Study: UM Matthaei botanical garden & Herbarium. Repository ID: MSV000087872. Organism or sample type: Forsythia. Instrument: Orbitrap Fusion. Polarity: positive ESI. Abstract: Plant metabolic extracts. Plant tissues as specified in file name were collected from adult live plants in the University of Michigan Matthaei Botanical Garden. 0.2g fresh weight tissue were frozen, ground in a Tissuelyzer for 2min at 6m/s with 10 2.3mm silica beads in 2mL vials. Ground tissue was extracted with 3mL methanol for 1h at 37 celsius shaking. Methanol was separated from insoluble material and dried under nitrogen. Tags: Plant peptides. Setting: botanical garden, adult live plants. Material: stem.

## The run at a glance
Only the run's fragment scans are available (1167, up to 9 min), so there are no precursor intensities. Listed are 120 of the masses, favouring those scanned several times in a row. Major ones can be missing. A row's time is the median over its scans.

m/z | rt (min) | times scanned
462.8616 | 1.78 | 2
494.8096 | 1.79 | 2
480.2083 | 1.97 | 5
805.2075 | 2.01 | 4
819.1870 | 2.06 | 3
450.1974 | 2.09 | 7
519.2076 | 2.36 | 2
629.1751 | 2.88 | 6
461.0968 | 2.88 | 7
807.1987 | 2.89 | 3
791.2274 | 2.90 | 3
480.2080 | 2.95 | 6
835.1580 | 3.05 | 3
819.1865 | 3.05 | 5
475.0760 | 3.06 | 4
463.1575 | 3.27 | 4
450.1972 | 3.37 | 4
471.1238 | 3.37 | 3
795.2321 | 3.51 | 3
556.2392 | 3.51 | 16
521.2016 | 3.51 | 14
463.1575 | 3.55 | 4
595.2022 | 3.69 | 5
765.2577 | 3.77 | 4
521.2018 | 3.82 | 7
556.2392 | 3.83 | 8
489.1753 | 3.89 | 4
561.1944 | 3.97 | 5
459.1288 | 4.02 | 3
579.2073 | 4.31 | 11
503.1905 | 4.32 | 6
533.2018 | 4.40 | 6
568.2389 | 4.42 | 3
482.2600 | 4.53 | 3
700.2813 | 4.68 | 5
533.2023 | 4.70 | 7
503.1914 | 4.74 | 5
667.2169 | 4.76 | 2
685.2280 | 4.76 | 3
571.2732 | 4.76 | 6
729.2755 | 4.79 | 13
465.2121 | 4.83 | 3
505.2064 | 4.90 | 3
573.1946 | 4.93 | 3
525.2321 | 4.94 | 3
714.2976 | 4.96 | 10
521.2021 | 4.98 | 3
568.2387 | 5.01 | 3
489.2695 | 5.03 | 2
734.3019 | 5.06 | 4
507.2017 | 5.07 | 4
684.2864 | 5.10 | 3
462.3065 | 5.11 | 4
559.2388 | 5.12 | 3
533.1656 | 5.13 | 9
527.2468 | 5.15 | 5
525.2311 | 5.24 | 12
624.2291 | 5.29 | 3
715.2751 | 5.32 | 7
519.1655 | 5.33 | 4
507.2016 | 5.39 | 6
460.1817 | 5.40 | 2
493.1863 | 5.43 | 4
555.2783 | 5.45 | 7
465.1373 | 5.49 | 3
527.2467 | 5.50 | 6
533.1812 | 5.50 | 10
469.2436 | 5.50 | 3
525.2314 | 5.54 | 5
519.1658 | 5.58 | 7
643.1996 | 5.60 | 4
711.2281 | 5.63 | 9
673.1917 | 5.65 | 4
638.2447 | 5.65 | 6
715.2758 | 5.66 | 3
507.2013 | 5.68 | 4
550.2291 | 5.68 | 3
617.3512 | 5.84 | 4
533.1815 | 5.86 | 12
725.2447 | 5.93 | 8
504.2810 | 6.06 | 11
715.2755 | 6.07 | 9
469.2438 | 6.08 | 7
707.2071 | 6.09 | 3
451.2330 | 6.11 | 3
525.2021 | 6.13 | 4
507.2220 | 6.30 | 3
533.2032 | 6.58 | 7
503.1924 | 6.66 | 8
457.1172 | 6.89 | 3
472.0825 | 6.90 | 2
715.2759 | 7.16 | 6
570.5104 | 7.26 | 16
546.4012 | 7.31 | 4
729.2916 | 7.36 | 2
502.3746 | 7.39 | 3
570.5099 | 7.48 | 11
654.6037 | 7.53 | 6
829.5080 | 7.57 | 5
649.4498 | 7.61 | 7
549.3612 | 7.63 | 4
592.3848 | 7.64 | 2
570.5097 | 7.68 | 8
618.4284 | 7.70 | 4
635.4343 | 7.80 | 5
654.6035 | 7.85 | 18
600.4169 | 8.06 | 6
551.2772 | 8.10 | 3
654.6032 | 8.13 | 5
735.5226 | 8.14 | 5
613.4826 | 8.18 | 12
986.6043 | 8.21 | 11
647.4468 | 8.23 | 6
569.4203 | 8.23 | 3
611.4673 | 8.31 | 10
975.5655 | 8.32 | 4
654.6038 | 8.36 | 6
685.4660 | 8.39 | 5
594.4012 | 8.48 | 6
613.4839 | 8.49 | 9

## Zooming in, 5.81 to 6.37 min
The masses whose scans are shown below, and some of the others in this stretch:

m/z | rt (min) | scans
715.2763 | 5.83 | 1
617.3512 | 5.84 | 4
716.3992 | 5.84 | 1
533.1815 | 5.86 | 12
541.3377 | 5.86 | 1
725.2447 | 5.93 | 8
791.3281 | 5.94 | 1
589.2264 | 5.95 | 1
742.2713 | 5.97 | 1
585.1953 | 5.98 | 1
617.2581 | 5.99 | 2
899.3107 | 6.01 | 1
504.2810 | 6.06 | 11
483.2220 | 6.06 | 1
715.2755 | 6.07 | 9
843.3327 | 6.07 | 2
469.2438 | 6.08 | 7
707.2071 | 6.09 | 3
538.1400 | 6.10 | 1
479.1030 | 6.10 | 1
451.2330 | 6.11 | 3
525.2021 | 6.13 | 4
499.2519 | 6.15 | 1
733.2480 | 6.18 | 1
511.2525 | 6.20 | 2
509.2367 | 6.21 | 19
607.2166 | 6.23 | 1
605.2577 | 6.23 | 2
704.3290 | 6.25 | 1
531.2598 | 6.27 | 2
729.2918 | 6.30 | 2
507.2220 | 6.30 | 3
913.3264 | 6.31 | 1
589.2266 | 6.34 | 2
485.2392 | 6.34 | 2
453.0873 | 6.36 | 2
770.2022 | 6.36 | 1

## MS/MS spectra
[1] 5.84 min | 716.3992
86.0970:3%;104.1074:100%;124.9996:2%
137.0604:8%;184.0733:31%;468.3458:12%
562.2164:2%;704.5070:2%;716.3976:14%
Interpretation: Low-mass fragments fit 137.0604 C8H9O2+, 104.1074 C5H14NO+. Often a marker: 104.1074 (choline); isomers are possible. Candidate ion formulas, none certain: C37H59NNaO11+, score 0.34; C39H58NO11+, score 0.18; C32H63NO14P+, score 0.13. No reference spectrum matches.

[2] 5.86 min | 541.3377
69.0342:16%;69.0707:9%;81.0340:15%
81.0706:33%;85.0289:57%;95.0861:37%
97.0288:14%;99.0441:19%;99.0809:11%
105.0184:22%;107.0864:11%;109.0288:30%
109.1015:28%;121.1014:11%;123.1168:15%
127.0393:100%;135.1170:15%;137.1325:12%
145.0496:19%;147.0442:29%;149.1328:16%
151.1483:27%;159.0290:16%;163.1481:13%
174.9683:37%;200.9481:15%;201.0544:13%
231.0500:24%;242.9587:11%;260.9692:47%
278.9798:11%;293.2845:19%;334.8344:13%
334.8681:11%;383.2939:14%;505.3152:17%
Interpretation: The ion is C29H49O9+. Confidence 0.97.
Peaks:
  505.3152 C29H45O7+ (loss of 2 H2O)
  383.2939 C26H39O2+
  293.2845 C20H37O+
  231.0500 C9H11O7+
  201.0544 C12H9O3+
  163.1481 C12H19+
  159.0290 C6H7O5+
  151.1483 C11H19+
  149.1328 C11H17+
  147.0442 C9H7O2+
  145.0496 C6H9O4+
  137.1325 C10H17+
  135.1170 C10H15+
  127.0393 C6H7O3+
  123.1168 C9H15+
  121.1014 C9H13+
  109.1015 C8H13+
  109.0288 C6H5O2+
  107.0864 C8H11+
  105.0184 C3H5O4+
  99.0809 C6H11O+
  99.0441 C5H7O2+
  97.0288 C5H5O2+
  95.0861 C7H11+
  85.0289 C4H5O2+
  81.0706 C6H9+
  81.0340 C5H5O+
  69.0707 C5H9+
  69.0342 C4H5O+

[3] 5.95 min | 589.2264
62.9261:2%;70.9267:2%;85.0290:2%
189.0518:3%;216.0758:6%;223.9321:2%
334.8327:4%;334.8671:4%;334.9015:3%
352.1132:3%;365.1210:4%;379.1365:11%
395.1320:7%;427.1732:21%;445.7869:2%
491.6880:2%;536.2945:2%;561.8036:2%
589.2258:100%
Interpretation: Likely formula C28H38O12 ([M+Na]+, ion C28H38NaO12+). Confidence 0.95.
Peaks:
  589.2258 C28H38NaO12+ precursor
  427.1732 C22H28NaO7+
  379.1365 C17H24NaO8+
  365.1210 C16H22NaO8+
  352.1132 C15H21NaO8+•
  216.0758 C11H13NaO3+•
  189.0518 C9H10NaO3+
  85.0290 C4H5O2+

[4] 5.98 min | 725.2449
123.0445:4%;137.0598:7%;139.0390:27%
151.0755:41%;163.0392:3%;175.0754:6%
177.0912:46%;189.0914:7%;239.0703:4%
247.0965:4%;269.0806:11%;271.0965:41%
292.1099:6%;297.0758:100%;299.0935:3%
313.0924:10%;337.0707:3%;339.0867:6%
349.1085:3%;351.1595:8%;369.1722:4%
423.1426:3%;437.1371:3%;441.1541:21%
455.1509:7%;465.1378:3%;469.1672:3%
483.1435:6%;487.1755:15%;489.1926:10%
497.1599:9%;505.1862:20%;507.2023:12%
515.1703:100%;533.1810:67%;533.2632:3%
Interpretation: Candidate ion formulas, none certain: C37H41O15+, score 0.53. If right, neutral C37H40O15, [M+H]+. If C37H41O15+: assigned ions: 533.1810 C30H29O9+, 515.1703 C30H27O8+, 507.2023 C29H31O8+, 505.1862 C29H29O8+, 497.1599 C30H25O7+, 489.1926 C29H29O7+, 487.1755 C29H27O7+, 483.1435 C29H23O7+, 455.1509 C28H23O6+, 441.1541 C24H25O8+, 351.1595 C22H23O4+, 339.0867 C19H15O6+, 313.0924 C14H17O8+, 297.0758 C17H13O5+, 271.0965 C16H15O4+, 269.0806 C16H13O4+, 247.0965 C14H15O4+, 239.0703 C15H11O3+, 189.0914 C12H13O2+, 177.0912 C11H13O2+, 175.0754 C11H11O2+, 151.0755 C9H11O2+, 139.0390 C7H7O3+, 137.0598 C8H9O2+, 123.0445 C7H7O2+. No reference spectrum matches.

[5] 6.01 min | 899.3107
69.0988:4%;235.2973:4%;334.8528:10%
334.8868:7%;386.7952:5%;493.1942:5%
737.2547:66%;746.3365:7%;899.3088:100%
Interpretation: Likely formula C46H52O17 ([M+Na]+, ion C46H52NaO17+). This ion alone may not settle the call. Confidence 0.86.
Peaks:
  899.3088 C46H52NaO17+ precursor
  737.2547 C40H42NaO12+

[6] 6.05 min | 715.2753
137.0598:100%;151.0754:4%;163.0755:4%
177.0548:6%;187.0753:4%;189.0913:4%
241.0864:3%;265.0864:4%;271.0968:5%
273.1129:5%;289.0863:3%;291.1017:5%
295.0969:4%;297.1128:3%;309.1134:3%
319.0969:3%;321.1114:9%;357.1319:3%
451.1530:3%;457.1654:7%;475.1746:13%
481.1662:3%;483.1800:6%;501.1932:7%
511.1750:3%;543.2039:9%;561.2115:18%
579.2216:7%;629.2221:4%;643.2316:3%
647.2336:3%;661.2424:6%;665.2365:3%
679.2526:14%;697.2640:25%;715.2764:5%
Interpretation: Likely formula C40H42O12 ([M+H]+, ion C40H43O12+). Confidence 0.96. Class: Furanoid lignans.
Peaks:
  715.2764 C40H43O12+ precursor
  697.2640 C40H41O11+ (loss of H2O)
  679.2526 C40H39O10+ (loss of 2 H2O)
  661.2424 C40H37O9+ (loss of 3 H2O)
  579.2216 C32H35O10+
  561.2115 C32H33O9+
  543.2039 C32H31O8+
  501.1932 C30H29O7+
  483.1800 C30H27O6+
  475.1746 C28H27O7+
  457.1654 C28H25O6+
  321.1114 C20H17O4+
  295.0969 C18H15O4+
  291.1017 C19H15O3+
  273.1129 C16H17O4+
  271.0968 C16H15O4+
  189.0913 C12H13O2+
  187.0753 C12H11O2+
  177.0548 C10H9O3+
  163.0755 C10H11O2+
  137.0598 C8H9O2+

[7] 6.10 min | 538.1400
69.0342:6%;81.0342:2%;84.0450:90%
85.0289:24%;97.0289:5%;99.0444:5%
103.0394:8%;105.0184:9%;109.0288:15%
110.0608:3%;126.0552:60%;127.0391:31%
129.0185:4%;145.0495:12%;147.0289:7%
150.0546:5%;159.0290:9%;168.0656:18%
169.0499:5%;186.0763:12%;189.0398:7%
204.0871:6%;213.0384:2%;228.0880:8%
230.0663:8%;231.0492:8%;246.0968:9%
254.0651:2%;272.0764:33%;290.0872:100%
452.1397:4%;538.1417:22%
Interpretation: Ion formula probably C20H28NO16+. Confidence 0.75.
Peaks:
  538.1417 C20H28NO16+ precursor
  290.0872 C11H16NO8+
  272.0764 C11H14NO7+
  246.0968 C10H16NO6+
  231.0492 C9H11O7+
  230.0663 C9H12NO6+
  228.0880 C10H14NO5+
  204.0871 C8H14NO5+
  189.0398 C7H9O6+
  186.0763 C8H12NO4+
  169.0499 C8H9O4+
  168.0656 C8H10NO3+
  159.0290 C6H7O5+
  150.0546 C8H8NO2+
  147.0289 C5H7O5+
  145.0495 C6H9O4+
  129.0185 C5H5O4+
  127.0391 C6H7O3+
  126.0552 C6H8NO2+
  109.0288 C6H5O2+
  105.0184 C3H5O4+
  103.0394 C4H7O3+
  99.0444 C5H7O2+
  97.0289 C5H5O2+
  85.0289 C4H5O2+
  84.0450 C4H6NO+
  69.0342 C4H5O+

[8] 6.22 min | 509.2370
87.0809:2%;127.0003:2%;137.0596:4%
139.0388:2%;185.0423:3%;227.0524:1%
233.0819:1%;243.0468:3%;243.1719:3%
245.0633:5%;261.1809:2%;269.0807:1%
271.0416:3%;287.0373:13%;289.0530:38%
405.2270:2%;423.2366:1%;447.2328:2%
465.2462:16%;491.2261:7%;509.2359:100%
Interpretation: Likely formula C24H38O10 ([M+Na]+, ion C24H38NaO10+). Confidence 0.96.
Peaks:
  509.2359 C24H38NaO10+ precursor
  491.2261 C24H36NaO9+ (loss of H2O)
  465.2462 C23H38NaO8+ (loss of CO2)
  289.0530 C9H14NaO9+
  287.0373 C9H12NaO9+
  271.0416 C9H12NaO8+
  245.0633 C8H14NaO7+
  243.1719 C15H24NaO+
  243.0468 C8H12NaO7+
  185.0423 C6H10NaO5+
  139.0388 C7H7O3+
  137.0596 C8H9O2+
  127.0003 C3H4NaO4+
  87.0809 C5H11O+

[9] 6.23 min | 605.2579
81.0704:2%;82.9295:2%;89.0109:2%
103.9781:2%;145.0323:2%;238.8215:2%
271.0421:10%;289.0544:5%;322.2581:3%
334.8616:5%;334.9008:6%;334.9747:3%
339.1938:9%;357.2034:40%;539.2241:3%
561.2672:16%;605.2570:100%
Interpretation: Likely formula C29H42O12 ([M+Na]+, ion C29H42NaO12+). Confidence 0.94.
Peaks:
  605.2570 C29H42NaO12+ precursor
  561.2672 C28H42NaO10+ (loss of CO2)
  357.2034 C20H30NaO4+
  339.1938 C20H28NaO3+
  271.0421 C9H12NaO8+
  81.0704 C6H9+

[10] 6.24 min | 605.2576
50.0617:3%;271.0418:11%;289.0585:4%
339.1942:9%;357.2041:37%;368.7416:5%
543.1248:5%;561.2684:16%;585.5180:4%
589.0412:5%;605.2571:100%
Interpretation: Likely formula C29H42O12 ([M+Na]+, ion C29H42NaO12+). Confidence 0.96.
Peaks:
  605.2571 C29H42NaO12+ precursor
  561.2684 C28H42NaO10+ (loss of CO2)
  357.2041 C20H30NaO4+
  271.0418 C9H12NaO8+

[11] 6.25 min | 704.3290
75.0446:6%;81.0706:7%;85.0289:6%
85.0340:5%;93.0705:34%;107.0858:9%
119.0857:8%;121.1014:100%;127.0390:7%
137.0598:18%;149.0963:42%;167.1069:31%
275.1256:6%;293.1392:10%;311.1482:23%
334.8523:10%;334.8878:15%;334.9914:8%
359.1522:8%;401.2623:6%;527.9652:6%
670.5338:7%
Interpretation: Likely formula C36H46O13 ([M+NH4]+, ion C36H50NO13+). Confidence 0.92.
Peaks:
  311.1482 C16H23O6+
  293.1392 C16H21O5+
  167.1069 C10H15O2+
  149.0963 C10H13O+
  137.0598 C8H9O2+
  127.0390 C6H7O3+
  121.1014 C9H13+
  119.0857 C9H11+
  107.0858 C8H11+
  93.0705 C7H9+
  85.0289 C4H5O2+
  81.0706 C6H9+
  75.0446 C3H7O2+

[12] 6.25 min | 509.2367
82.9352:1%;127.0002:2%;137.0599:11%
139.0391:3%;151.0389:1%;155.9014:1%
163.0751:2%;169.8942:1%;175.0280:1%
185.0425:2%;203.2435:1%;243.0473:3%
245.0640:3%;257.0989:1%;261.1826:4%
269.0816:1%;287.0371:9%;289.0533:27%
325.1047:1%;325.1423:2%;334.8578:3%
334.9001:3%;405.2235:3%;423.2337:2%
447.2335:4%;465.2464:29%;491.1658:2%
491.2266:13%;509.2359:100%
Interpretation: Likely formula C24H38O10 ([M+Na]+, ion C24H38NaO10+). Confidence 0.95.
Peaks:
  509.2359 C24H38NaO10+ precursor
  491.2266 C24H36NaO9+ (loss of H2O)
  465.2464 C23H38NaO8+ (loss of CO2)
  447.2335 C23H36NaO7+ (loss of CH2O3)
  423.2337 C21H36NaO7+ (loss of C3H2O3)
  405.2235 C21H34NaO6+
  289.0533 C9H14NaO9+
  287.0371 C9H12NaO9+
  269.0816 C16H13O4+
  261.1826 C15H26NaO2+
  257.0989 C10H18NaO6+
  245.0640 C8H14NaO7+
  243.0473 C8H12NaO7+
  185.0425 C6H10NaO5+
  163.0751 C10H11O2+
  151.0389 C8H7O3+
  139.0391 C7H7O3+
  137.0599 C8H9O2+
  127.0002 C3H4NaO4+

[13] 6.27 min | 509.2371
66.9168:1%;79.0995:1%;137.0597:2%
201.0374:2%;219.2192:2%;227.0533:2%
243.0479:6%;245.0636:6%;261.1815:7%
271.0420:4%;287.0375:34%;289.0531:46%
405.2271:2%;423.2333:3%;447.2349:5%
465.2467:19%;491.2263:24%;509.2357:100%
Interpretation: Likely formula C24H38O10 ([M+Na]+, ion C24H38NaO10+). Confidence 0.95.
Peaks:
  509.2357 C24H38NaO10+ precursor
  491.2263 C24H36NaO9+ (loss of H2O)
  465.2467 C23H38NaO8+ (loss of CO2)
  447.2349 C23H36NaO7+ (loss of CH2O3)
  289.0531 C9H14NaO9+
  287.0375 C9H12NaO9+
  271.0420 C9H12NaO8+
  261.1815 C15H26NaO2+
  245.0636 C8H14NaO7+
  243.0479 C8H12NaO7+
  227.0533 C8H12NaO6+
  137.0597 C8H9O2+

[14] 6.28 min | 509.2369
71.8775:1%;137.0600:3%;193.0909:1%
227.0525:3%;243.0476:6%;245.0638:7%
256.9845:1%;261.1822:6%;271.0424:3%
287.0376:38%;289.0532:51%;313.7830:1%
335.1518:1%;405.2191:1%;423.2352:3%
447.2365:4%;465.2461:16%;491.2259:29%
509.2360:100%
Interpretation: Likely formula C24H38O10 ([M+Na]+, ion C24H38NaO10+). Confidence 0.95.
Peaks:
  509.2360 C24H38NaO10+ precursor
  491.2259 C24H36NaO9+ (loss of H2O)
  465.2461 C23H38NaO8+ (loss of CO2)
  447.2365 C23H36NaO7+ (loss of CH2O3)
  423.2352 C21H36NaO7+ (loss of C3H2O3)
  289.0532 C9H14NaO9+
  287.0376 C9H12NaO9+
  271.0424 C9H12NaO8+
  261.1822 C15H26NaO2+
  245.0638 C8H14NaO7+
  243.0476 C8H12NaO7+
  227.0525 C8H12NaO6+
  137.0600 C8H9O2+

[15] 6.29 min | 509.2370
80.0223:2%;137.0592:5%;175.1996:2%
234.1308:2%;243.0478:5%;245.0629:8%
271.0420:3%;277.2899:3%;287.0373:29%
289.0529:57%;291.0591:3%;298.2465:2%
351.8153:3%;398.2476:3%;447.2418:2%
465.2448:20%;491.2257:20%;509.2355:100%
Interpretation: Likely formula C24H38O10 ([M+Na]+, ion C24H38NaO10+). Confidence 0.96.
Peaks:
  509.2355 C24H38NaO10+ precursor
  491.2257 C24H36NaO9+ (loss of H2O)
  465.2448 C23H38NaO8+ (loss of CO2)
  289.0529 C9H14NaO9+
  287.0373 C9H12NaO9+
  271.0420 C9H12NaO8+
  245.0629 C8H14NaO7+
  243.0478 C8H12NaO7+
  137.0592 C8H9O2+

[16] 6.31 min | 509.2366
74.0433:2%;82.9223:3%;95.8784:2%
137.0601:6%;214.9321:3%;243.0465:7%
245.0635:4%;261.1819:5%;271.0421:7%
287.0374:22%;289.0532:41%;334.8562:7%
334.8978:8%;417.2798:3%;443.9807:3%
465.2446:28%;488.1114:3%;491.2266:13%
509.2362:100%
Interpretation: Likely formula C24H38O10 ([M+Na]+, ion C24H38NaO10+). Confidence 0.94.
Peaks:
  509.2362 C24H38NaO10+ precursor
  491.2266 C24H36NaO9+ (loss of H2O)
  465.2446 C23H38NaO8+ (loss of CO2)
  289.0532 C9H14NaO9+
  287.0374 C9H12NaO9+
  271.0421 C9H12NaO8+
  261.1819 C15H26NaO2+
  245.0635 C8H14NaO7+
  243.0465 C8H12NaO7+
  137.0601 C8H9O2+

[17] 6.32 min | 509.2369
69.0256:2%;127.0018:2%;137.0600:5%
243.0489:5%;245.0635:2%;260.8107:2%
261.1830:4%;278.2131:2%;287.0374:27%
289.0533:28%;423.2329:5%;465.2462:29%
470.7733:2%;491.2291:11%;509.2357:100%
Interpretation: Likely formula C24H38O10 ([M+Na]+, ion C24H38NaO10+). Confidence 0.96.
Peaks:
  509.2357 C24H38NaO10+ precursor
  465.2462 C23H38NaO8+ (loss of CO2)
  289.0533 C9H14NaO9+
  287.0374 C9H12NaO9+
  261.1830 C15H26NaO2+
  245.0635 C8H14NaO7+
  137.0600 C8H9O2+
  127.0018 C5H3O4+

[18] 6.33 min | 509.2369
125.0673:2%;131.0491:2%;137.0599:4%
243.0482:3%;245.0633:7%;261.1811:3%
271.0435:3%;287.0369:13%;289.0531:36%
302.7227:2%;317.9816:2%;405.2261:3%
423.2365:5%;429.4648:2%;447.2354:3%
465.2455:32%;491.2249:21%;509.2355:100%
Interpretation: Likely formula C24H38O10 ([M+Na]+, ion C24H38NaO10+). Confidence 0.98.
Peaks:
  509.2355 C24H38NaO10+ precursor
  491.2249 C24H36NaO9+ (loss of H2O)
  465.2455 C23H38NaO8+ (loss of CO2)
  447.2354 C23H36NaO7+ (loss of CH2O3)
  423.2365 C21H36NaO7+ (loss of C3H2O3)
  289.0531 C9H14NaO9+
  287.0369 C9H12NaO9+
  271.0435 C9H12NaO8+
  245.0633 C8H14NaO7+
  243.0482 C8H12NaO7+
  137.0599 C8H9O2+
  131.0491 C9H7O+

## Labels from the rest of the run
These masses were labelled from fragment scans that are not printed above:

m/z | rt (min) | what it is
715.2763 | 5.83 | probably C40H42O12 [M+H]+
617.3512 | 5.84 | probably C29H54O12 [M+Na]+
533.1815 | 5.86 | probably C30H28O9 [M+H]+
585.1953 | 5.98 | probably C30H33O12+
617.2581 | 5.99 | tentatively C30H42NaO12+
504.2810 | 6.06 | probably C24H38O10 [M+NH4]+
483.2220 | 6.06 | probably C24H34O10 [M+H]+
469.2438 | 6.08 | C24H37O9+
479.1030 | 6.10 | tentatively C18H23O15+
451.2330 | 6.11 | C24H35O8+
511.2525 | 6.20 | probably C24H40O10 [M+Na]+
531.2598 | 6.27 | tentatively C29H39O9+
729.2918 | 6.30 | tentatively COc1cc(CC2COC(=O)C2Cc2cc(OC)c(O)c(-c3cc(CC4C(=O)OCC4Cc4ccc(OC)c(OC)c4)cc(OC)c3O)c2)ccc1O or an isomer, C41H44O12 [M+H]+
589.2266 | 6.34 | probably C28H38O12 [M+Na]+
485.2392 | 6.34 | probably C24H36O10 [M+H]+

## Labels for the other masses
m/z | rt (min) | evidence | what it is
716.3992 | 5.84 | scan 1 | unknown
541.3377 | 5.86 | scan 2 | C29H49O9+
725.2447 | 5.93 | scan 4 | unknown
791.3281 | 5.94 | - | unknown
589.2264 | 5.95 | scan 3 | probably C28H38O12 [M+Na]+
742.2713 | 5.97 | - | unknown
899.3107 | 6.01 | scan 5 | probably C46H52O17 [M+Na]+
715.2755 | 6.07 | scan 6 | probably C40H42O12 [M+H]+
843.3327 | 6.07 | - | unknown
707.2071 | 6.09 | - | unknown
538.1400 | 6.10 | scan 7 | tentatively C20H28NO16+
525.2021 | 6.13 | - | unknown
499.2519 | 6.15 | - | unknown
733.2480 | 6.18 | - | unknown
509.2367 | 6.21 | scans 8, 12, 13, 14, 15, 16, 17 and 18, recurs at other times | probably C24H38O10 [M+Na]+ (perhaps background, or a peak's tail)
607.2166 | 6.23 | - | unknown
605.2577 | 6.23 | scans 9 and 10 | probably C29H42O12 [M+Na]+
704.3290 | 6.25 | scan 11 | probably C36H46O13 [M+NH4]+
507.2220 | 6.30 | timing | probably [M+Na]+ of the molecule that gives 485.2392 (C24H36O10)
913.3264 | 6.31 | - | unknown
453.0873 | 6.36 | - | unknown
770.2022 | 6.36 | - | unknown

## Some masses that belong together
- At 6.34 min, 2 masses probably come from one molecule, C24H36O10: 485.2392 [M+H]+ and 507.2220 [M+Na]+.